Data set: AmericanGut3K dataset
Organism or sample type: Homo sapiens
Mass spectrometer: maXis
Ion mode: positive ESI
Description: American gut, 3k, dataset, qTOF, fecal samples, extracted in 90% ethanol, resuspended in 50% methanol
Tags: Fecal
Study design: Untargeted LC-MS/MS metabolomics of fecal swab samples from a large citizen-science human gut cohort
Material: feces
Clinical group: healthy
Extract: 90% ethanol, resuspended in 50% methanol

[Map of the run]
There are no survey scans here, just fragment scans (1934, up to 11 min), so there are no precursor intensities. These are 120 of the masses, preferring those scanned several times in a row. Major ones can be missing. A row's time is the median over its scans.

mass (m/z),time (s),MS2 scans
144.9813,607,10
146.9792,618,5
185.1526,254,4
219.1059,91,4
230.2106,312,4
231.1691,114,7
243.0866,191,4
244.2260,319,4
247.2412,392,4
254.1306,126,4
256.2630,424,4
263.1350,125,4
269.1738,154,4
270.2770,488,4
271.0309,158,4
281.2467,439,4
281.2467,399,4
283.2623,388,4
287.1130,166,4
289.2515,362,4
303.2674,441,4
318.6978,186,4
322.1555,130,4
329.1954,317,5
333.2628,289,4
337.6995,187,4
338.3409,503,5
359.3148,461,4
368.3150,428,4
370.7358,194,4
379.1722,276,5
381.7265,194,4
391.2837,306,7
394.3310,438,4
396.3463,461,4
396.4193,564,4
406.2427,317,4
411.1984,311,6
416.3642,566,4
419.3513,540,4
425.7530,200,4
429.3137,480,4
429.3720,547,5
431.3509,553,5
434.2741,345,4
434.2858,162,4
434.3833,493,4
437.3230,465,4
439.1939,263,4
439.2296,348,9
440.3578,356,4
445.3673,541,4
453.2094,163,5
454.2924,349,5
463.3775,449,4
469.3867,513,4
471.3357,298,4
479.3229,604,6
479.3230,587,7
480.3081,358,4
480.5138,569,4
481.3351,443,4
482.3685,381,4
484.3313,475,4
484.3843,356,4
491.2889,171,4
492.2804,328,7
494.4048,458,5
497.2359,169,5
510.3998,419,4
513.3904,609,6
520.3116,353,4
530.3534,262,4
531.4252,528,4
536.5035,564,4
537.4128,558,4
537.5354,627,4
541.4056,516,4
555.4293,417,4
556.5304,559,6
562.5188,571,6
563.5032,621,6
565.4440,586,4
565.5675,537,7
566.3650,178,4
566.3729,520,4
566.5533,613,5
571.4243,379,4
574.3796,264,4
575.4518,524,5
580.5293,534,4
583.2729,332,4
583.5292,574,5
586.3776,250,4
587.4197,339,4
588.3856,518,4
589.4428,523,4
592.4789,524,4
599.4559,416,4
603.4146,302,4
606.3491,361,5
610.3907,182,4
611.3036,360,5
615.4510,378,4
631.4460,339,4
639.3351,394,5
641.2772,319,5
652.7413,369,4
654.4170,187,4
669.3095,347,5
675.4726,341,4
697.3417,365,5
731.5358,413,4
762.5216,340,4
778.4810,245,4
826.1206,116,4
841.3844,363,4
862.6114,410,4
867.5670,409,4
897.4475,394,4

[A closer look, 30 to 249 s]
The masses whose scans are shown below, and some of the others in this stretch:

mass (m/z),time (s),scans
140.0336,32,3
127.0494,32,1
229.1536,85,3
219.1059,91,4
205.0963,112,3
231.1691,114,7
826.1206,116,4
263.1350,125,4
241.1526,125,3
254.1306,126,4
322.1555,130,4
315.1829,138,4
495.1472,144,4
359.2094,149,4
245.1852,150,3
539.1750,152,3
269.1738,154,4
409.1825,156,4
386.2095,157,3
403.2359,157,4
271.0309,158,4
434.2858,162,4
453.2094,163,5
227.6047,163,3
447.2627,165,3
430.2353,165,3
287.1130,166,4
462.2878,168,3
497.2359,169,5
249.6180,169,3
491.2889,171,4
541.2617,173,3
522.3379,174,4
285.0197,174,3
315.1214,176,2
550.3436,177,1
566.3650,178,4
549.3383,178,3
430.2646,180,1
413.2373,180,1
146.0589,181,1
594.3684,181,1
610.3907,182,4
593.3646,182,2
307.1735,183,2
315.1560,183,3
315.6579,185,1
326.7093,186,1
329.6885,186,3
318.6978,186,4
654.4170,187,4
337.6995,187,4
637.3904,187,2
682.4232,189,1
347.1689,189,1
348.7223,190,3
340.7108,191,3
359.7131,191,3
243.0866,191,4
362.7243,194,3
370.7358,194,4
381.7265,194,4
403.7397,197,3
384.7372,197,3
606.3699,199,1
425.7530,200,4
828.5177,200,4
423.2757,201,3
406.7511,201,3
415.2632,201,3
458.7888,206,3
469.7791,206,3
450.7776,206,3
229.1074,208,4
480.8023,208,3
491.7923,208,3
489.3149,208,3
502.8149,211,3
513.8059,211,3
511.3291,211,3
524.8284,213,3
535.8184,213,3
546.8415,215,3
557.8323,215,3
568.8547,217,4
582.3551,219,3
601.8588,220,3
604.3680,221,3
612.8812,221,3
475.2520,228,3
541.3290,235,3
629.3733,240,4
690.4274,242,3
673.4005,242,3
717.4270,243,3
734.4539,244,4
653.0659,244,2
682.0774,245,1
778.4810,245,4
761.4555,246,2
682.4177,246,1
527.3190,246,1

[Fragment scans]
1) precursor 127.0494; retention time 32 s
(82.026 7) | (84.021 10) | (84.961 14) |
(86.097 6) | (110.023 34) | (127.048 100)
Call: Ion C5H7N2O2+, likely [M+H]+ of C5H6N2O2; structure open.
Structure candidates for C5H6N2O2 [M+H]+, most likely first: Thymine, Cc1cnc(O)nc1O: 0.25; 6-methyl-1H-pyrimidine-2,4-dione, Cc1cc(=O)[nH]c(=O)[nH]1: 0.04; none of these: 0.71
Peak formulas, by exact mass: 110.023 = C5H4NO2+ (NH3 lost); 127.048 = C5H7N2O2+ precursor

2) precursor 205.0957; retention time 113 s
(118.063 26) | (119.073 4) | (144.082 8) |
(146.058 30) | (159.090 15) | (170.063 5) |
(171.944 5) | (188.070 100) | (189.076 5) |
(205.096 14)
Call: [M+H]+ of Tryptophan (C11H12N2O2); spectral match. NC(Cc1c[nH]c2ccccc12)C(=O)O The isomer O=C(O)CNCc1c[nH]c2ccccc12 fits about as well. Compound class: Indoles and derivatives.
Peak formulas, by exact mass: 118.063 = C8H8N+ (C3H5NO2 lost); 159.090 = C10H11N2+ (CH2O2 lost); 188.070 = C11H10NO2+ (NH3 lost); 205.096 = C11H13N2O2+ precursor

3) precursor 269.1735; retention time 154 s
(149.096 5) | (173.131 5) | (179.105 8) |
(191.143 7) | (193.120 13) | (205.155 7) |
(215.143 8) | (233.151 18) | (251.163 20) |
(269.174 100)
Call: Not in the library, but it fragments like 14-Hydroxy-Parthenolide (C=C1C(=O)OC2C1CCC(CO)=CCCC1(C)OC21) offset by +4.0313 = +H4. Ion C15H25O4+, neutral C15H24O4. The link is tentative.
Peak formulas, by exact mass: 173.131 = C13H17+; 191.143 = C13H19O+ (C2H6O3 lost); 193.120 = C12H17O2+ (C3H8O2 lost); 215.143 = C15H19O+ (3 H2O lost); 233.151 = C15H21O2+ (2 H2O lost); 251.163 = C15H23O3+ (H2O lost); 269.174 = C15H25O4+ precursor

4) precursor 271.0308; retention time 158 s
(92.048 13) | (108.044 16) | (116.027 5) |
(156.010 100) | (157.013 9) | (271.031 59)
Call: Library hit: sulfamethizole; C9H10N4O2S2; [M+H]+; O=S(=O)(Nc1nnc(C)s1)c1ccc(N)cc1. (Benzene and substituted derivatives).
Peak formulas, by exact mass: 92.048 = C6H6N+ (*c1ccc(N)cc1); 108.044 = C6H6NO+ (C3H5N3OS2 lost); 116.027 = C3H6N3S+ (C6H5NO2S lost); 156.010 = C6H6NO2S+ (*S(=O)(=O)c1ccc(N)cc1); 271.031 = C9H11N4O2S2+ precursor

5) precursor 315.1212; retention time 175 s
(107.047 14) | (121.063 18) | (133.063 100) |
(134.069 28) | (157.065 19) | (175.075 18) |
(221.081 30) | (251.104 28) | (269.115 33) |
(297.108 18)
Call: Tentative composition C18H19O5+.
Structure candidates for C18H18O5 [M+H]+, most likely first: 5-Hydroxyenterolactone, O=C1OCC(Cc2cccc(O)c2)C1Cc1cc(O)cc(O)c1: 0.06; 4-Hydroxyenterolactone, O=C1OCC(Cc2cccc(O)c2)C1Cc1ccc(O)c(O)c1: 0.04; 3-hydroxy-3,4-bis[(3-hydroxyphenyl)methyl]oxolan-2-one, O=C1OCC(Cc2cccc(O)c2)C1(O)Cc1cccc(O)c1: 0.04; none of these: 0.86
Peak formulas, by exact mass: 121.063 = C8H9O+ (C10H10O4 lost); 133.063 = C9H9O+ (C9H10O4 lost); 221.081 = C12H13O4+ (C6H6O lost); 251.104 = C17H15O2+ (CH2O2 + H2O lost); 269.115 = C17H17O3+ (CH2O2 lost); 297.108 = C18H17O4+ (H2O lost)

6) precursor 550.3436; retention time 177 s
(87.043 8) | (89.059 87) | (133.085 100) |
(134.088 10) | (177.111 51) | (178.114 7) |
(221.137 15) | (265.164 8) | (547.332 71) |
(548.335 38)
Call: Ion C23H52NO13+, likely [M+NH4]+ of C23H48O13; structure open. Class: Organooxygen compounds.
Structure candidates for C23H48O13 [M+NH4]+, most likely first: OCCOCCOCCOCCOCCOCCOCCOCCOCCOCCOCCOCO (in silico): 0.06; OCCOCCOCCOCCOCCOCCOCCOCCOCCOCCOCC(O)CO (in silico): 0.05; none of these: 0.89
Peak formulas, by exact mass: 87.043 = C4H7O2+; 89.059 = C4H9O2+; 133.085 = C6H13O3+; 177.111 = C8H17O4+; 221.137 = C10H21O5+; 265.164 = C12H25O6+

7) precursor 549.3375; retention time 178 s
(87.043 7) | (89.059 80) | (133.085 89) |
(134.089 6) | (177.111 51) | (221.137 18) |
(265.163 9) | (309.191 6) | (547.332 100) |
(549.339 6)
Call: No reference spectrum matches. No formula scored well. Small ions: 89.059 C4H9O2+, 87.043 C4H7O2+.

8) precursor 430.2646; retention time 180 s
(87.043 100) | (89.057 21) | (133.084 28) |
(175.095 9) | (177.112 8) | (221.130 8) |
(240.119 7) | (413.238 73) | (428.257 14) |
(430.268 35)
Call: Tentative composition C18H40NO10+. Another ion of the same compound would help confirm this.
Peak formulas, by exact mass: 87.043 = C4H7O2+; 133.084 = C6H13O3+; 175.095 = C8H15O4+; 177.112 = C8H17O4+; 221.130 = C17H17+

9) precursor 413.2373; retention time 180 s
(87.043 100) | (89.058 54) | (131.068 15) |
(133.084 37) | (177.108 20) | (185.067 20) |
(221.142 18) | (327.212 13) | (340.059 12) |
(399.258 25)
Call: Tentative composition C18H37O10+.
Peak formulas, by exact mass: 87.043 = C4H7O2+; 89.058 = C4H9O2+; 133.084 = C6H13O3+

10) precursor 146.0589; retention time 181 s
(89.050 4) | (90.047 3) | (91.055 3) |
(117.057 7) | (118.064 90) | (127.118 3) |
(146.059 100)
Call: Ion formula C9H8NO+; adduct and structure open.
Peak formulas, by exact mass: 118.064 = C8H8N+ (CO lost); 146.059 = C9H8NO+ precursor

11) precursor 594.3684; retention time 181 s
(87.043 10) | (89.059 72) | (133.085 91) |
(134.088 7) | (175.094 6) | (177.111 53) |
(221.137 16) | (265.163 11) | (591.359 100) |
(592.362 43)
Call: Ion C25H56NO14+, likely [M+NH4]+ of C25H52O14; structure open. Class: Organooxygen compounds.
Structure candidates for C25H52O14 [M+NH4]+, most likely first: OCCOCCOCCOCCOCCOCCOCCOCCOCCOCCOCCOCCOCO (in silico): 0.08; OCCOCCOCCOCCOCCOCCOCCOCCOCCOCCOCCOCC(O)CO (in silico): 0.05; none of these: 0.87
Peak formulas, by exact mass: 87.043 = C4H7O2+; 89.059 = C4H9O2+; 133.085 = C6H13O3+; 177.111 = C8H17O4+; 221.137 = C10H21O5+; 265.163 = C12H25O6+

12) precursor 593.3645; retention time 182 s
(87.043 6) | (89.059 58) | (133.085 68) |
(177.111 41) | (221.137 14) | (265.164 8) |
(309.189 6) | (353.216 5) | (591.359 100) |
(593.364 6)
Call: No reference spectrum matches. No formula scored well. Small ions: 89.059 C4H9O2+, 87.043 C4H7O2+.

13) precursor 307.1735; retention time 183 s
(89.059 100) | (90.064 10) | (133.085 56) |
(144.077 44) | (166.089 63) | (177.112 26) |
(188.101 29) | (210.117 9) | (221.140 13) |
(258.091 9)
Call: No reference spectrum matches. No formula scored well. Small ions: 133.085 C6H13O3+, 89.059 C4H9O2+.

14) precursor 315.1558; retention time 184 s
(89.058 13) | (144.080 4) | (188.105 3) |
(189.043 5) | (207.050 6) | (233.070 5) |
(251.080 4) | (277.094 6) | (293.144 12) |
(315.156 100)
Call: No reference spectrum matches. No formula scored well. Small ions: 144.080 C10H10N+, 89.058 C4H9O2+.

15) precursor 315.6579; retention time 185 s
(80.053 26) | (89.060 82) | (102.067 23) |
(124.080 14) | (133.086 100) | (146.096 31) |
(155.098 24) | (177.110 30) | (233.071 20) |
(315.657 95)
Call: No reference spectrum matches. No formula scored well. Small ions: 89.060 C4H9O2+.

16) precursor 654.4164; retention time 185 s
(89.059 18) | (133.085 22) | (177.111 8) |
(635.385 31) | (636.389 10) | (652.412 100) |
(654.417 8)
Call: [M+NH4]+ of C28H58O15; best candidate, uncertain: HO-PEG14-OH, OCCOCCOCCOCCOCCOCCOCCOCCOCCOCCOCCOCCOCCOCCO. The selected precursor is its M+2 isotope peak.

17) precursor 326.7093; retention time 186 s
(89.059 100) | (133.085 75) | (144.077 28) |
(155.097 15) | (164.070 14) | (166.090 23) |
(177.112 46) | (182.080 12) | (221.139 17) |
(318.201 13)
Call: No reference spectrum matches. No formula scored well. Small ions: 89.059 C4H9O2+.

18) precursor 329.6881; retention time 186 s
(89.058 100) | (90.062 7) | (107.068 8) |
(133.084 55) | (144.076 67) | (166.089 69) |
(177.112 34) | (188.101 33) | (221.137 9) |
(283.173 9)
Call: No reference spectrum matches. No formula scored well. Small ions: 89.058 C4H9O2+.

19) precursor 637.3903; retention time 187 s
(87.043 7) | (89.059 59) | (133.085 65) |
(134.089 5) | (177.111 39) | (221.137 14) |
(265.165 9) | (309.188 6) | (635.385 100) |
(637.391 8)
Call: Tentative composition C28H59O15+. The selected precursor is its M+2 isotope peak.

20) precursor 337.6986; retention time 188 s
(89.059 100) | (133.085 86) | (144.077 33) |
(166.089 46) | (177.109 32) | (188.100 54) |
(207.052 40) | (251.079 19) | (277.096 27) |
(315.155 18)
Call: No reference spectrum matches. No formula scored well. Small ions: 89.059 C4H9O2+.

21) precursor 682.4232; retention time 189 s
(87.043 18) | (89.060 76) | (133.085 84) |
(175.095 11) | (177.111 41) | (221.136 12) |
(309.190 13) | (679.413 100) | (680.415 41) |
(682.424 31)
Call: Ion C29H64NO16+, likely [M+NH4]+ of C29H60O16; structure open. Class: Organooxygen compounds.
Peak formulas, by exact mass: 87.043 = C4H7O2+; 89.060 = C4H9O2+; 133.085 = C6H13O3+; 175.095 = C8H15O4+; 177.111 = C8H17O4+; 221.136 = C10H21O5+; 309.190 = C14H29O7+; 682.424 = C29H64NO16+ precursor

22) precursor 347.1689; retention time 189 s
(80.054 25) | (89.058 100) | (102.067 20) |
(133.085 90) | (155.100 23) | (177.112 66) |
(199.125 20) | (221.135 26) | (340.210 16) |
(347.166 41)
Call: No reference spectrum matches. No formula scored well. Small ions: 89.058 C4H9O2+.

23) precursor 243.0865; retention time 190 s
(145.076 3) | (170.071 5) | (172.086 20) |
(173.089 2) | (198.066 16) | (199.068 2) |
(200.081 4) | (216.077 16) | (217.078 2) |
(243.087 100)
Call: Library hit: lumichrome; C12H10N4O2; [M+H]+; Cc1cc2nc3[nH]c(=O)[nH]c(=O)c3nc2cc1C. (Organoheterocyclic compounds / Pteridines and derivatives).
Peak formulas, by exact mass: 145.076 = C9H9N2+ (C3H2N2O2 lost); 170.071 = C10H8N3+ (C2H3NO2 lost); 172.086 = C10H10N3+ (C2HNO2 lost); 198.066 = C11H8N3O+ (CH3NO lost); 200.081 = C11H10N3O+ (HNCO lost); 216.077 = C11H10N3O2+ (HCN lost); 243.087 = C12H11N4O2+ precursor

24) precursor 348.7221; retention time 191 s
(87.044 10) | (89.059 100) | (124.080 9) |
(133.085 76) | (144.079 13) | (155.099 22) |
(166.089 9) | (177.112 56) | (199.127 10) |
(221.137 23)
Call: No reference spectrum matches. No formula scored well. Small ions: 144.079 C10H10N+, 89.059 C4H9O2+, 87.044 C4H7O2+.

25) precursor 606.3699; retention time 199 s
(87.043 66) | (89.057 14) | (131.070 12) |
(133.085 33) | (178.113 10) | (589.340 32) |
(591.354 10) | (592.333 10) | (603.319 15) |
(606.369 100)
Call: Ion formula C26H56NO14+; adduct and structure open.
Peak formulas, by exact mass: 87.043 = C4H7O2+; 131.070 = C6H11O3+; 133.085 = C6H13O3+; 589.340 = C26H53O14+ (NH3 lost); 606.369 = C26H56NO14+ precursor

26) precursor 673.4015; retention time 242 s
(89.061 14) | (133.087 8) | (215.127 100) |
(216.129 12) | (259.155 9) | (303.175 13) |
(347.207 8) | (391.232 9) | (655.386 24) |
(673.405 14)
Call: Tentative composition C31H61O15+. A better scan would help confirm this.
Peak formulas, by exact mass: 215.127 = C11H19O4+; 391.232 = C19H35O8+; 655.386 = C31H59O14+ (H2O lost)

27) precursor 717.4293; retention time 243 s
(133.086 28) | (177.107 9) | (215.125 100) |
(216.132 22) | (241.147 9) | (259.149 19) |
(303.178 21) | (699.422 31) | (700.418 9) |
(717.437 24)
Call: Tentative composition C33H65O16+. A better scan would help confirm this.
Peak formulas, by exact mass: 133.086 = C6H13O3+; 215.125 = C11H19O4+; 303.178 = C15H27O6+

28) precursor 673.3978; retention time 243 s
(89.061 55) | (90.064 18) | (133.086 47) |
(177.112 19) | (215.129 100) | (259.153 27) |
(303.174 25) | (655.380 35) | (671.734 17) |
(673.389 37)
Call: Tentative composition C31H61O15+. A better scan would help confirm this.

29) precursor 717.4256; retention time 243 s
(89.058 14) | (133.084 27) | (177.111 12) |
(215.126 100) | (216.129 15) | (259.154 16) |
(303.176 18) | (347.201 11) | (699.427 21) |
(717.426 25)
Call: Tentative composition C33H65O16+.
Peak formulas, by exact mass: 89.058 = C4H9O2+; 133.084 = C6H13O3+; 177.111 = C8H17O4+; 215.126 = C11H19O4+; 717.426 = C33H65O16+ precursor

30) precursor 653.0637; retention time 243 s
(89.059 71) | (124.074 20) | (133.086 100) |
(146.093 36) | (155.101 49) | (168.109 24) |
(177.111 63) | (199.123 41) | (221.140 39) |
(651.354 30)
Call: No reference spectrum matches. No formula scored well. Small ions: 133.086 C6H13O3+, 89.059 C4H9O2+.

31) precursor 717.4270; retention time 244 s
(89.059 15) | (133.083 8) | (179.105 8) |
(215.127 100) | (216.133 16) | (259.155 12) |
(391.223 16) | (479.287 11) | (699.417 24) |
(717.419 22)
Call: Ion C33H65O16+, likely [M+H]+ of C33H64O16; structure open. A better scan would help confirm this.
Structure candidates for C33H64O16 [M+H]+, most likely first: O=C(O)CCCCCCCC(=O)OCCOCCOCCOCCOCCOCCOCCOCCOCCOCCOCCOCCO (in silico): 0.19; none of these: 0.81
Peak formulas, by exact mass: 89.059 = C4H9O2+; 179.105 = C11H15O2+; 215.127 = C11H19O4+; 391.223 = C26H31O3+; 717.419 = C33H65O16+ precursor

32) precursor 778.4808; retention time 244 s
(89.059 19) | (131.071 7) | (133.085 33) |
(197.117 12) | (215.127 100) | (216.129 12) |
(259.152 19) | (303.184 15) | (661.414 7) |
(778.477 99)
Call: Ion C35H72NO17+, likely [M+NH4]+ of C35H68O17; structure open. A better scan would help confirm this.
Structure candidates for C35H68O17 [M+NH4]+, most likely first: O=C(O)CCCCCCCC(=O)OCCOCCOCCOCCOCCOCCOCCOCCOCCOCCOCCOCCOCCO (in silico): 0.19; none of these: 0.81
Peak formulas, by exact mass: 89.059 = C4H9O2+; 133.085 = C6H13O3+; 197.117 = C14H15N+•; 215.127 = C11H19O4+; 259.152 = C13H23O5+; 661.414 = C34H61O12+; 778.477 = C35H72NO17+ precursor

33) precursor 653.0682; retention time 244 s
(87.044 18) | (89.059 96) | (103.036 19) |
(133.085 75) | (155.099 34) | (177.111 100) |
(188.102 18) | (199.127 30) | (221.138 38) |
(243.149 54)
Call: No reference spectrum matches. No formula scored well. Small ions: 89.059 C4H9O2+, 87.044 C4H7O2+.

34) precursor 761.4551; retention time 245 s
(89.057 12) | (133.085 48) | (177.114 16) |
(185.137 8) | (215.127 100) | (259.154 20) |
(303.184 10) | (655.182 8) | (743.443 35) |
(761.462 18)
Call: Elutes with scan 32, and together they fit one molecule, C35H68O17, as [M+NH4]+ there and [M+H]+ here. The ion is then C35H69O17+.
Structure candidates for C35H68O17 [M+H]+, most likely first: O=C(O)CCCCCCCC(=O)OCCOCCOCCOCCOCCOCCOCCOCCOCCOCCOCCOCCOCCO (in silico): 0.15; none of these: 0.85
Peak formulas, by exact mass: 133.085 = C6H13O3+; 215.127 = C11H19O4+

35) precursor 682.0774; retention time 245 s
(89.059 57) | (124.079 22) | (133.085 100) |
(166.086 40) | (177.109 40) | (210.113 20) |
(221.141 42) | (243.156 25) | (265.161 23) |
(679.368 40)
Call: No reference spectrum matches. No formula scored well. Small ions: 166.086 C9H12NO2+, 133.085 C6H13O3+, 89.059 C4H9O2+.

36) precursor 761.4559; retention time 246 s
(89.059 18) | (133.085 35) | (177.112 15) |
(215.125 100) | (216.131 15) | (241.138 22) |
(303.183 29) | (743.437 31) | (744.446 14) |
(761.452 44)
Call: Appears at about the same time as scan 32, and together they fit one molecule, C35H68O17, as [M+NH4]+ there and [M+H]+ here. The ion is then C35H69O17+.

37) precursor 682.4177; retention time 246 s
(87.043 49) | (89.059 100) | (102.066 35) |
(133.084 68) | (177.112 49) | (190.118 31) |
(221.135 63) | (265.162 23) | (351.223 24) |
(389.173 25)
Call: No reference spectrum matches. No formula scored well. Small ions: 89.059 C4H9O2+, 87.043 C4H7O2+.

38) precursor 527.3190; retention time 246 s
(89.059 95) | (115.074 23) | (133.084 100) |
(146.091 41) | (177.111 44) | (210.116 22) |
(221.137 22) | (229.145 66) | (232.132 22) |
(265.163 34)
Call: Tentative composition C28H47O9+. A better scan would help confirm this.

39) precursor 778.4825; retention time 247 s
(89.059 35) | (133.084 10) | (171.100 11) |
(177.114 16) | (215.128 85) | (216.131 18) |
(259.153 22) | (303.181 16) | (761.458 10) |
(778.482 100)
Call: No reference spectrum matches. No formula scored well. Small ions: 89.059 C4H9O2+.

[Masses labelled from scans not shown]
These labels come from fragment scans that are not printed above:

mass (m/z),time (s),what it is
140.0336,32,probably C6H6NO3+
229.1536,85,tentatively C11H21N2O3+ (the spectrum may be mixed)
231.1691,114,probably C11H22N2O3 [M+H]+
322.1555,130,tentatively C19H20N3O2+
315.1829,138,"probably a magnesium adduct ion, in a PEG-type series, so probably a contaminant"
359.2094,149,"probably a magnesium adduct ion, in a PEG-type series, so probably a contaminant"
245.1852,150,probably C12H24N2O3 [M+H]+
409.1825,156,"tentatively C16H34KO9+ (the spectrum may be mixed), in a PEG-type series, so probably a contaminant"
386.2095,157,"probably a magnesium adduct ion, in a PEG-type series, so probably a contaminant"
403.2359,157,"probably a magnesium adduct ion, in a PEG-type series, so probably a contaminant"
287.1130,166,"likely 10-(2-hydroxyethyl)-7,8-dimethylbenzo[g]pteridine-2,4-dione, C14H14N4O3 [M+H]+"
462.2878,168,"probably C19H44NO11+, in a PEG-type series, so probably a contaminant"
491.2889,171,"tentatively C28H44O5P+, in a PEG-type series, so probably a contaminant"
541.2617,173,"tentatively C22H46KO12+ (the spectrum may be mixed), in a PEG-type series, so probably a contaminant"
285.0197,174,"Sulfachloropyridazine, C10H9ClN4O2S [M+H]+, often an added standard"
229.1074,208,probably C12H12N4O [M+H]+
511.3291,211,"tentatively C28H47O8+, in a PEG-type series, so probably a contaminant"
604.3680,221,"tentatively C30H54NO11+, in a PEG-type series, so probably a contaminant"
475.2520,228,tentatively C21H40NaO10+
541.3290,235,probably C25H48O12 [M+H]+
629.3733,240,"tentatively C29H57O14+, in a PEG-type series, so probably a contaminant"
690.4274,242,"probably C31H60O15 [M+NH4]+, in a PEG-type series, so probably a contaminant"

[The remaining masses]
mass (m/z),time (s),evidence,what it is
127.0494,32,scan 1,probably C5H6N2O2 [M+H]+
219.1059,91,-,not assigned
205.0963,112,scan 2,"putatively Tryptophan or an isomer, C11H12N2O2 [M+H]+"
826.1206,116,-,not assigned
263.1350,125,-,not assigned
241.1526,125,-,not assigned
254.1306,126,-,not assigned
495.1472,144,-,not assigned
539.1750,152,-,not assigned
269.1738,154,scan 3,C15H25O4+
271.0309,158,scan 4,"putatively sulfamethizole, C9H10N4O2S2 [M+H]+, often an added standard"
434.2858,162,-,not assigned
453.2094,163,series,"likely an ethoxylated polymer, in a series 44.026 Da apart in neutral mass"
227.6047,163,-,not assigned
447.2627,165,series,"likely an ethoxylated polymer, in a series 44.026 Da apart in neutral mass"
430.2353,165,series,"likely an ethoxylated polymer, in a series 44.026 Da apart in neutral mass"
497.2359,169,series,"likely an ethoxylated polymer, in a series 44.026 Da apart in neutral mass"
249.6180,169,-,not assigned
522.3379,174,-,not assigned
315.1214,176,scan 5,tentatively C18H19O5+
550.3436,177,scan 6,"probably C23H48O13 [M+NH4]+, in a PEG-type series, so probably a contaminant"
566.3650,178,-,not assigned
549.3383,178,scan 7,not assigned
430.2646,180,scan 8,tentatively C18H40NO10+
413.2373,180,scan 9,tentatively C18H37O10+
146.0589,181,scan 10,C9H8NO+
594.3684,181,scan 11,"probably C25H52O14 [M+NH4]+, in a PEG-type series, so probably a contaminant"
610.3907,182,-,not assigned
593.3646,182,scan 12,not assigned
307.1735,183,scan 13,not assigned
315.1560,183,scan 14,not assigned
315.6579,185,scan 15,not assigned
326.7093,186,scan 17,not assigned
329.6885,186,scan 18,not assigned
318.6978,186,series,"likely an ethoxylated polymer, in a series 44.026 Da apart in neutral mass"
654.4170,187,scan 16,perhaps an isotope peak of C28H62NO15+
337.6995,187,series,"likely an ethoxylated polymer, in a series 44.026 Da apart in neutral mass"
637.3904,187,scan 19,perhaps an isotope peak of C28H59O15+
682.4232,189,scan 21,probably C29H60O16 [M+NH4]+
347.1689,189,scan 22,not assigned
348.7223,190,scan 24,not assigned
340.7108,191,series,"likely an ethoxylated polymer, in a series 44.026 Da apart in neutral mass"
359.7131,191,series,"likely an ethoxylated polymer, in a series 44.026 Da apart in neutral mass"
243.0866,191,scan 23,"putatively lumichrome, C12H10N4O2 [M+H]+"
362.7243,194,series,"likely an ethoxylated polymer, in a series 44.026 Da apart in neutral mass"
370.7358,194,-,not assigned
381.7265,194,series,"likely an ethoxylated polymer, in a series 44.026 Da apart in neutral mass"
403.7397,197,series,"likely an ethoxylated polymer, in a series 44.026 Da apart in neutral mass"
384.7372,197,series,"likely an ethoxylated polymer, in a series 44.026 Da apart in neutral mass"
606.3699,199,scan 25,C26H56NO14+
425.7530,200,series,"likely an ethoxylated polymer, in a series 44.026 Da apart in neutral mass"
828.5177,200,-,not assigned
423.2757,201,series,"likely an ethoxylated polymer, in a series 44.026 Da apart in neutral mass"
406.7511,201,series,"likely an ethoxylated polymer, in a series 44.026 Da apart in neutral mass"
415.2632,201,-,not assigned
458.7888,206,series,"likely an ethoxylated polymer, in a series 44.026 Da apart in neutral mass"
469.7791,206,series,"likely an ethoxylated polymer, in a series 44.026 Da apart in neutral mass"
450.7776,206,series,"likely an ethoxylated polymer, in a series 44.026 Da apart in neutral mass"
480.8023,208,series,"likely an ethoxylated polymer, in a series 44.026 Da apart in neutral mass"
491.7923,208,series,"likely an ethoxylated polymer, in a series 44.026 Da apart in neutral mass"
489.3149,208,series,"likely an ethoxylated polymer, in a series 44.026 Da apart in neutral mass"
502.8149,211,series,"likely an ethoxylated polymer, in a series 44.026 Da apart in neutral mass"
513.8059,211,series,"likely an ethoxylated polymer, in a series 44.026 Da apart in neutral mass"
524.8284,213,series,"likely an ethoxylated polymer, in a series 44.026 Da apart in neutral mass"
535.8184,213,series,"likely an ethoxylated polymer, in a series 44.026 Da apart in neutral mass"
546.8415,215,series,"likely an ethoxylated polymer, in a series 44.026 Da apart in neutral mass"
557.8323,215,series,"likely an ethoxylated polymer, in a series 44.026 Da apart in neutral mass"
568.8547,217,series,"likely an ethoxylated polymer, in a series 44.026 Da apart in neutral mass"
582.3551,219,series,"likely an ethoxylated polymer, in a series 44.026 Da apart in neutral mass"
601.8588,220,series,"likely an ethoxylated polymer, in a series 44.026 Da apart in neutral mass"
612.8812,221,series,"likely an ethoxylated polymer, in a series 44.026 Da apart in neutral mass"
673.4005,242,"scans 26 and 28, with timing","probably [M+H]+ of the molecule that gives 690.4274 (C31H60O15), in a PEG-type series, so probably a contaminant"
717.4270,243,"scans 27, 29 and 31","probably C33H64O16 [M+H]+, in a PEG-type series, so probably a contaminant"
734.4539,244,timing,"probably [M+NH4]+ of the molecule that gives 717.4270 (C33H64O16), in a PEG-type series, so probably a contaminant"
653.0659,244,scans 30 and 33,not assigned
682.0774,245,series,"likely an ethoxylated polymer, in a series 44.026 Da apart in neutral mass"
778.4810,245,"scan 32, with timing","probably [M+NH4]+ of the molecule that gives 761.4555 (C35H68O17), in a PEG-type series, so probably a contaminant"
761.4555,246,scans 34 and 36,"probably C35H68O17 [M+H]+, in a PEG-type series, so probably a contaminant"
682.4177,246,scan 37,not assigned
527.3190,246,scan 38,tentatively C28H47O9+

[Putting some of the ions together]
- At 242 s, 2 masses probably come from one molecule, C31H60O15, in a PEG-type series, so probably a contaminant: 690.4274 [M+NH4]+ and 673.4005 [M+H]+.
- At 243 s, 2 masses probably come from one molecule, C33H64O16, in a PEG-type series, so probably a contaminant: 717.4270 [M+H]+ and 734.4539 [M+NH4]+.
- At 246 s, 2 masses probably come from one molecule, C35H68O17, in a PEG-type series, so probably a contaminant: 761.4555 [M+H]+ and 778.4810 [M+NH4]+.